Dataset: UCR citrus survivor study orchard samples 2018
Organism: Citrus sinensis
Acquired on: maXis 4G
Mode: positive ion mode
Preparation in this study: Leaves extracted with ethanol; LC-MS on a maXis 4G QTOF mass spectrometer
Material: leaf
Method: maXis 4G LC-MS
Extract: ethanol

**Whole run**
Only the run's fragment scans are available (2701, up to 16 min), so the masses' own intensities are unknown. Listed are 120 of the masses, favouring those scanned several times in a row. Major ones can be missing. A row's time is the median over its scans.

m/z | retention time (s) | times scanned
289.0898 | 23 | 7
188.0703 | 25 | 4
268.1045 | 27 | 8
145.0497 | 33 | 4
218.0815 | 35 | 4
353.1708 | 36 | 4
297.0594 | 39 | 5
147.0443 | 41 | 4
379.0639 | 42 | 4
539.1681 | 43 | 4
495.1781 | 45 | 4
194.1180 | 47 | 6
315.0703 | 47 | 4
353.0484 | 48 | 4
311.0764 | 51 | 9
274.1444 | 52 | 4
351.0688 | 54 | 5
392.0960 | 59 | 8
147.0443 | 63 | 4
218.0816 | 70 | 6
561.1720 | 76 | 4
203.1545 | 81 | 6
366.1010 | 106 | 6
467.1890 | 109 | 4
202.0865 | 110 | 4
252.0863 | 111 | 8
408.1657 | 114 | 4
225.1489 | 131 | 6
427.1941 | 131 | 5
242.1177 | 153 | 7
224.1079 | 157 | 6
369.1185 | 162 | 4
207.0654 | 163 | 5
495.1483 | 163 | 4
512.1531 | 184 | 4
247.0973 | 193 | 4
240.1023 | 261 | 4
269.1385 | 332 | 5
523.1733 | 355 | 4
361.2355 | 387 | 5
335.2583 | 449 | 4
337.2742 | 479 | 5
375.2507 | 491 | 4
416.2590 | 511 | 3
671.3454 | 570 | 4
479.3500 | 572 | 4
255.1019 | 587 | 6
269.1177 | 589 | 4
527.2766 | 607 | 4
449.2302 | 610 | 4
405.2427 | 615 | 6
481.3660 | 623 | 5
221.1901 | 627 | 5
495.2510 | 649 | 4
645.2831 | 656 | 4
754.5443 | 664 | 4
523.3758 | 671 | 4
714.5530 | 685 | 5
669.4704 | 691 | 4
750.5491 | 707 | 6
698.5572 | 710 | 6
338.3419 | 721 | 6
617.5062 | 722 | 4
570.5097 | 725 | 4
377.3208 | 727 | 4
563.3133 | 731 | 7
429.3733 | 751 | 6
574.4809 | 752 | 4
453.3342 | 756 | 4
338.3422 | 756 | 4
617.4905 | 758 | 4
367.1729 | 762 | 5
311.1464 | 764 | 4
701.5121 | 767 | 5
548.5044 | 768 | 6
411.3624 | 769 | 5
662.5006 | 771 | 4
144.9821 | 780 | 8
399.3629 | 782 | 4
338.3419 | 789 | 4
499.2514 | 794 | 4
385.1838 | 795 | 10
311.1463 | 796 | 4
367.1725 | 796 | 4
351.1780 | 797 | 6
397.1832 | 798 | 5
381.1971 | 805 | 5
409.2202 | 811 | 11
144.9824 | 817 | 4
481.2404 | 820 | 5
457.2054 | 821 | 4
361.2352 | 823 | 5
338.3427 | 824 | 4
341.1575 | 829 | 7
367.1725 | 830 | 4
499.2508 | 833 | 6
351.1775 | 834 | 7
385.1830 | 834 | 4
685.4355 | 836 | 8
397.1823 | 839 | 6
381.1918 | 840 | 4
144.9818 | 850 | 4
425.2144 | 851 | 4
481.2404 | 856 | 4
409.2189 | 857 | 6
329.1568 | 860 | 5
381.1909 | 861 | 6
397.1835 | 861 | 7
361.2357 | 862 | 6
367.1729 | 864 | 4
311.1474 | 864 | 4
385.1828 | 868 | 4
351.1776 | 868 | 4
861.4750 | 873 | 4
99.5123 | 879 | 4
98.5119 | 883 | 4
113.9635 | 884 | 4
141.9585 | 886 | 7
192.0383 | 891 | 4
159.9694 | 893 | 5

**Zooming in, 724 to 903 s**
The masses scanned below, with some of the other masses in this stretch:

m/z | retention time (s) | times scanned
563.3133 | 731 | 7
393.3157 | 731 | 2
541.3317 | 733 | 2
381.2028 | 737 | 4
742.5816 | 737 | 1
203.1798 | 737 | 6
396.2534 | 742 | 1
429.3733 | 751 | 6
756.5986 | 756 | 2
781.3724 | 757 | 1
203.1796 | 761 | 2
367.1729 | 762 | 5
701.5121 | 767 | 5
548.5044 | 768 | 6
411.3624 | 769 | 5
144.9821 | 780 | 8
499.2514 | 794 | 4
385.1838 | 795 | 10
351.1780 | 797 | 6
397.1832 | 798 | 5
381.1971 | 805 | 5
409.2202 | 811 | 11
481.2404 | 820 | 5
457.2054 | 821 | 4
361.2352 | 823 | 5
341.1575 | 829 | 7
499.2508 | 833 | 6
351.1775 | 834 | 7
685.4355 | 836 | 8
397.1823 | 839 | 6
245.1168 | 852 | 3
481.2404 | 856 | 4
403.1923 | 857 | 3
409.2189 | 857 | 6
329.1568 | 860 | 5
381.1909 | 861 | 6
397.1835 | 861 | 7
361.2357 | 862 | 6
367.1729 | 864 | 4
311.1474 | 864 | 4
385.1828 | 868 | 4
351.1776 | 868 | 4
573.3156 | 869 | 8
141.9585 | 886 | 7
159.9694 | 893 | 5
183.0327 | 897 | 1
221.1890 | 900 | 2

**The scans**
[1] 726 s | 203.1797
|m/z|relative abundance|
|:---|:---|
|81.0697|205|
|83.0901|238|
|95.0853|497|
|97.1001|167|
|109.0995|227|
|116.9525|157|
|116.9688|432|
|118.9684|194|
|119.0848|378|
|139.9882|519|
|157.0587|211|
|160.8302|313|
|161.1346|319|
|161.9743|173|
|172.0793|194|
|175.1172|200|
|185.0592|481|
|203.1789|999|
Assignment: Best ion formula, uncertain: C15H23+. Much of the strong signal is not assigned to this ion.

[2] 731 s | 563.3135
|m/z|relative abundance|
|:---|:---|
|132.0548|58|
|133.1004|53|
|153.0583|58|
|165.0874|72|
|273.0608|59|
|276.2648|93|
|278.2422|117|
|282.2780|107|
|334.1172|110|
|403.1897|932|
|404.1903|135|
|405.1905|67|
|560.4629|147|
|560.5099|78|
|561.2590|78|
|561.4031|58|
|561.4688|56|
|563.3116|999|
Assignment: Small ions: 133.1004 C10H13+, 132.0548 C7H6N3+.

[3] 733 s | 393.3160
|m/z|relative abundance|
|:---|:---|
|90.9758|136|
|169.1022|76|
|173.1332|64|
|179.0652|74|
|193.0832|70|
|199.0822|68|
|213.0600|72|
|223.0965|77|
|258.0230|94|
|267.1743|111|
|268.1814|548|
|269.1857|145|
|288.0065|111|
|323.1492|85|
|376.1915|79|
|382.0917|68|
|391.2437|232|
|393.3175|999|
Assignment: Best ion formula, uncertain: C28H41O+.

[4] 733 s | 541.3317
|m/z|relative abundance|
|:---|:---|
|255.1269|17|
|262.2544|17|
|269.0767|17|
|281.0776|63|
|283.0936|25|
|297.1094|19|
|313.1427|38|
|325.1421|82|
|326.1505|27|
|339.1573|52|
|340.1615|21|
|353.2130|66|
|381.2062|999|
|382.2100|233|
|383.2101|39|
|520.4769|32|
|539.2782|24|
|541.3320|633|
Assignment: Formula candidates: C28H49N2O6S+ 0.25.

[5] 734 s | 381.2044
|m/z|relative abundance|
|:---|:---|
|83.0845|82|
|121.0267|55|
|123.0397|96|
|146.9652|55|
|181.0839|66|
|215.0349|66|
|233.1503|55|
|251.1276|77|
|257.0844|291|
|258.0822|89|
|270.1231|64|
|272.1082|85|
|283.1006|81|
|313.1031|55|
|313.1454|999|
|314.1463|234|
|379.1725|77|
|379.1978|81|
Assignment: Best ion formula, uncertain: C22H30NaO4+. This scan alone may not settle the call.

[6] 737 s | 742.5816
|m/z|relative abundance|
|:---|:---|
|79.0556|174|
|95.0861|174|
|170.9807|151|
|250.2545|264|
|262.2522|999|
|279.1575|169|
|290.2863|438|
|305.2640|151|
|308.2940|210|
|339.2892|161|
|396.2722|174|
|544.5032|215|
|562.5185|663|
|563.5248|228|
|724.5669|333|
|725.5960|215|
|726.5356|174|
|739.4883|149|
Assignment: Probably HexCer 36:2;O3, C42H79NO9, as [M+H]+.

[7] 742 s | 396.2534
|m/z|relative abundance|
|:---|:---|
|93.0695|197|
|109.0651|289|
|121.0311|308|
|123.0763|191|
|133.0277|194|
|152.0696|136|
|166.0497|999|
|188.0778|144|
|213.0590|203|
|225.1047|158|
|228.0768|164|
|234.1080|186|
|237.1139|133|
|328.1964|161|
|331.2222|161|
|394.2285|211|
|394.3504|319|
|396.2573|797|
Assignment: Small ions: 109.0651 C7H9O+, 93.0695 C7H9+.

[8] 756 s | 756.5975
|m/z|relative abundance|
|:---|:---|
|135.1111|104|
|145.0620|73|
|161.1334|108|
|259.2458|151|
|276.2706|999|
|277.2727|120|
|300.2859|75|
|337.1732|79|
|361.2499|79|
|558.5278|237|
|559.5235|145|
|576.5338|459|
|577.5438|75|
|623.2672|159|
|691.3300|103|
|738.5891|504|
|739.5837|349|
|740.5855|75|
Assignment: Ion formula C43H82NO9+; adduct and structure open. This scan alone may not settle the call.

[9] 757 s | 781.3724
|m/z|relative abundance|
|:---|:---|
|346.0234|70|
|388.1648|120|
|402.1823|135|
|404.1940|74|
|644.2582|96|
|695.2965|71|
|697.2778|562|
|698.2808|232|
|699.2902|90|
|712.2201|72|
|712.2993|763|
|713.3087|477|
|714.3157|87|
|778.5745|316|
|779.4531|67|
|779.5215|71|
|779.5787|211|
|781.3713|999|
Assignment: Ion C48H54NaO8+, likely [M+Na]+ of C48H54O8; structure open.
Chance of each structure for C48H54O8 [M+Na]+:
- Marshdimerin, C=CC(C)(C)Oc1c2c(c(Oc3c4c(c(C(C)(C)C=C)c5oc(=O)c(C(C)(C)C=C)cc35)OC(C)(C)C=C4)c3oc(=O)c(C(C)(C)C=C)cc13)OC(C)(C)C=C2 0.23
- C=CC(C)(C)c1cc2c3c4c(c(C(C)(C)C=C)c2oc1=O)OC(C)(C)C1Oc2c5c(c(C(C)(C)C=C)c6oc(=O)c(C(C)(C)C=C)cc26)OC(C)(C)C(O3)C5C41 0.03
- something else 0.74
Peak formulas, by exact mass:
- 781.3713 = precursor
- 713.3087 = C43H46NaO8+
- 712.2993 = C43H45NaO8+•
- 699.2902 = C42H44NaO8+
- 697.2778 = C42H42NaO8+

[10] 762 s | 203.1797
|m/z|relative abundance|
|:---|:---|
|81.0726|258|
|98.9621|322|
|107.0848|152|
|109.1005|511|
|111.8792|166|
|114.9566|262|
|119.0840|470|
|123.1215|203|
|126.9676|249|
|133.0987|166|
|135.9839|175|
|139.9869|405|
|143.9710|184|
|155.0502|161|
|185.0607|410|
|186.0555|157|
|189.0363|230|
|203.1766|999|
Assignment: Small ions: 109.1005 C8H13+, 107.0848 C8H11+.

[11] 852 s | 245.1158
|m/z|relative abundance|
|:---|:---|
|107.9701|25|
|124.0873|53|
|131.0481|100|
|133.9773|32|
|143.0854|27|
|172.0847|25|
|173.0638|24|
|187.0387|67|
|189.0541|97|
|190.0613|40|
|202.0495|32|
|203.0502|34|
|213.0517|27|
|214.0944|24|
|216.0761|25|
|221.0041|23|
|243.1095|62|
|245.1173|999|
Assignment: Losses from the precursor: C4H8 to 189.0541. Small ions: 143.0854 C11H11+.

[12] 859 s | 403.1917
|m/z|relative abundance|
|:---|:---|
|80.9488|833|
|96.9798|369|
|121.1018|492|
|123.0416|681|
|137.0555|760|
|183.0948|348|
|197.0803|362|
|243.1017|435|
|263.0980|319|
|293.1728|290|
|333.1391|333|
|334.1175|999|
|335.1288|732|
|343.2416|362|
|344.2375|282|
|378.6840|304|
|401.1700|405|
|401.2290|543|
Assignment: Losses from the precursor: C5H8 to 335.1288. Small ions: 121.1018 C9H13+.

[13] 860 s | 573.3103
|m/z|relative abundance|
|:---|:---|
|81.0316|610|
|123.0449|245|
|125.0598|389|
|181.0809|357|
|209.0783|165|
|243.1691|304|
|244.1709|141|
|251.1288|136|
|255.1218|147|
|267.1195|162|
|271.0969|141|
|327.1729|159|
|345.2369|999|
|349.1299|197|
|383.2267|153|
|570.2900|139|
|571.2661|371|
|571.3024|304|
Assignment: Small ions: 125.0598 C7H9O2+, 123.0449 C7H7O2+.

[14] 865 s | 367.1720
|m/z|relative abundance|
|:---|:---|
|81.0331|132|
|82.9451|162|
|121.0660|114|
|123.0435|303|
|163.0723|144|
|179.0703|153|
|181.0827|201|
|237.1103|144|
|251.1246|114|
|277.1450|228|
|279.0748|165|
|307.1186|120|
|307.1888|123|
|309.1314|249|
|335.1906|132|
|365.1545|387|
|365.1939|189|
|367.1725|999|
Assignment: Best ion formula, uncertain: C17H28NaO7+. The call may need more than this one scan.

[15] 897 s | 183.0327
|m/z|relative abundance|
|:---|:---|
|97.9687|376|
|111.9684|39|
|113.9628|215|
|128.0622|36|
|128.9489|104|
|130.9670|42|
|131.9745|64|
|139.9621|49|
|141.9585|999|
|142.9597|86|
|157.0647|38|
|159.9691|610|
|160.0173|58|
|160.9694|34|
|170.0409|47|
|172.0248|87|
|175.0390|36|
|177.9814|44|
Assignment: Likely inorganic or metal-containing ion.

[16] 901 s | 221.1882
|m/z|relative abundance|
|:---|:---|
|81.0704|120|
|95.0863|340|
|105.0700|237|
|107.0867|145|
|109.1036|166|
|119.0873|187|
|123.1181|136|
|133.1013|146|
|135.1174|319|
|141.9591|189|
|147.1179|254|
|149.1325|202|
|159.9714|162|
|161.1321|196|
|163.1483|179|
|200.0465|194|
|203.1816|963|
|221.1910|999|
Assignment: Small ions: 163.1483 C12H19+, 161.1321 C12H17+, 149.1325 C11H17+, 133.1013 C10H13+, 105.0700 C8H9+.

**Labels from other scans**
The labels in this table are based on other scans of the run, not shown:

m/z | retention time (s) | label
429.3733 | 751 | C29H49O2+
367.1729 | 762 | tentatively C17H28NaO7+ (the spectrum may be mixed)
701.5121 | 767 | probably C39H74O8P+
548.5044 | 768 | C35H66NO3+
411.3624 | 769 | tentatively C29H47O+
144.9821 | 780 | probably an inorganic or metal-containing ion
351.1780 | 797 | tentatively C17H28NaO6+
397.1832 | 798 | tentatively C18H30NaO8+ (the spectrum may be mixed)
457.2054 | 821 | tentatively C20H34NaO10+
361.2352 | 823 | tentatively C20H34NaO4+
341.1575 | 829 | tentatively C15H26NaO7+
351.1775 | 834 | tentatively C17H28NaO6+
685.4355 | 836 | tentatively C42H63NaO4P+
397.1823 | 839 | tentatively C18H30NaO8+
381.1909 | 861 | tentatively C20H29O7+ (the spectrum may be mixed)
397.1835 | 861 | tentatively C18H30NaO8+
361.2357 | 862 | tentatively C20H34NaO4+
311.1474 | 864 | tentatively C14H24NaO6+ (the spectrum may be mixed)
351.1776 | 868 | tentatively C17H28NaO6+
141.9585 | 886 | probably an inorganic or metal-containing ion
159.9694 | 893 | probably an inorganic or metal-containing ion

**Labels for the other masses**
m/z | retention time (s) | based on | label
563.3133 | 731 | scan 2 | unassigned
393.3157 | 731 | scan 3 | tentatively C28H41O+
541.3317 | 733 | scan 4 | unassigned
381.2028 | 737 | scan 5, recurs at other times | tentatively C22H30NaO4+ (perhaps background, or a peak's tail)
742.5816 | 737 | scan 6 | likely HexCer 36:2;O3, C42H79NO9 [M+H]+
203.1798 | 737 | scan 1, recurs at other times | tentatively C15H23+ (the spectrum may be mixed) (perhaps background, or a peak's tail)
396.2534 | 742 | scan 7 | unassigned
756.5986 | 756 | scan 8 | probably C43H82NO9+
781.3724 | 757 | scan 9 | probably C48H54O8 [M+Na]+
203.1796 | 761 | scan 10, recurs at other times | unassigned (perhaps background, or a peak's tail)
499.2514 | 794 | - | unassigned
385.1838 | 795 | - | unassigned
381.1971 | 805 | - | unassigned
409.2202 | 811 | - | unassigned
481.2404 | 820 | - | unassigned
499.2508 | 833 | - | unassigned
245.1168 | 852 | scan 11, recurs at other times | unassigned (perhaps background, or a peak's tail)
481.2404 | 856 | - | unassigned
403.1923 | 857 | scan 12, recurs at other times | unassigned (perhaps background, or a peak's tail)
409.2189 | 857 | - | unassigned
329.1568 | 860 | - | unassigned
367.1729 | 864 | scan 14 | tentatively C17H28NaO7+
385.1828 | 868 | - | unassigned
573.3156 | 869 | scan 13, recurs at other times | unassigned (perhaps background, or a peak's tail)
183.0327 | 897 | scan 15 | probably an inorganic or metal-containing ion
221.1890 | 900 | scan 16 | unassigned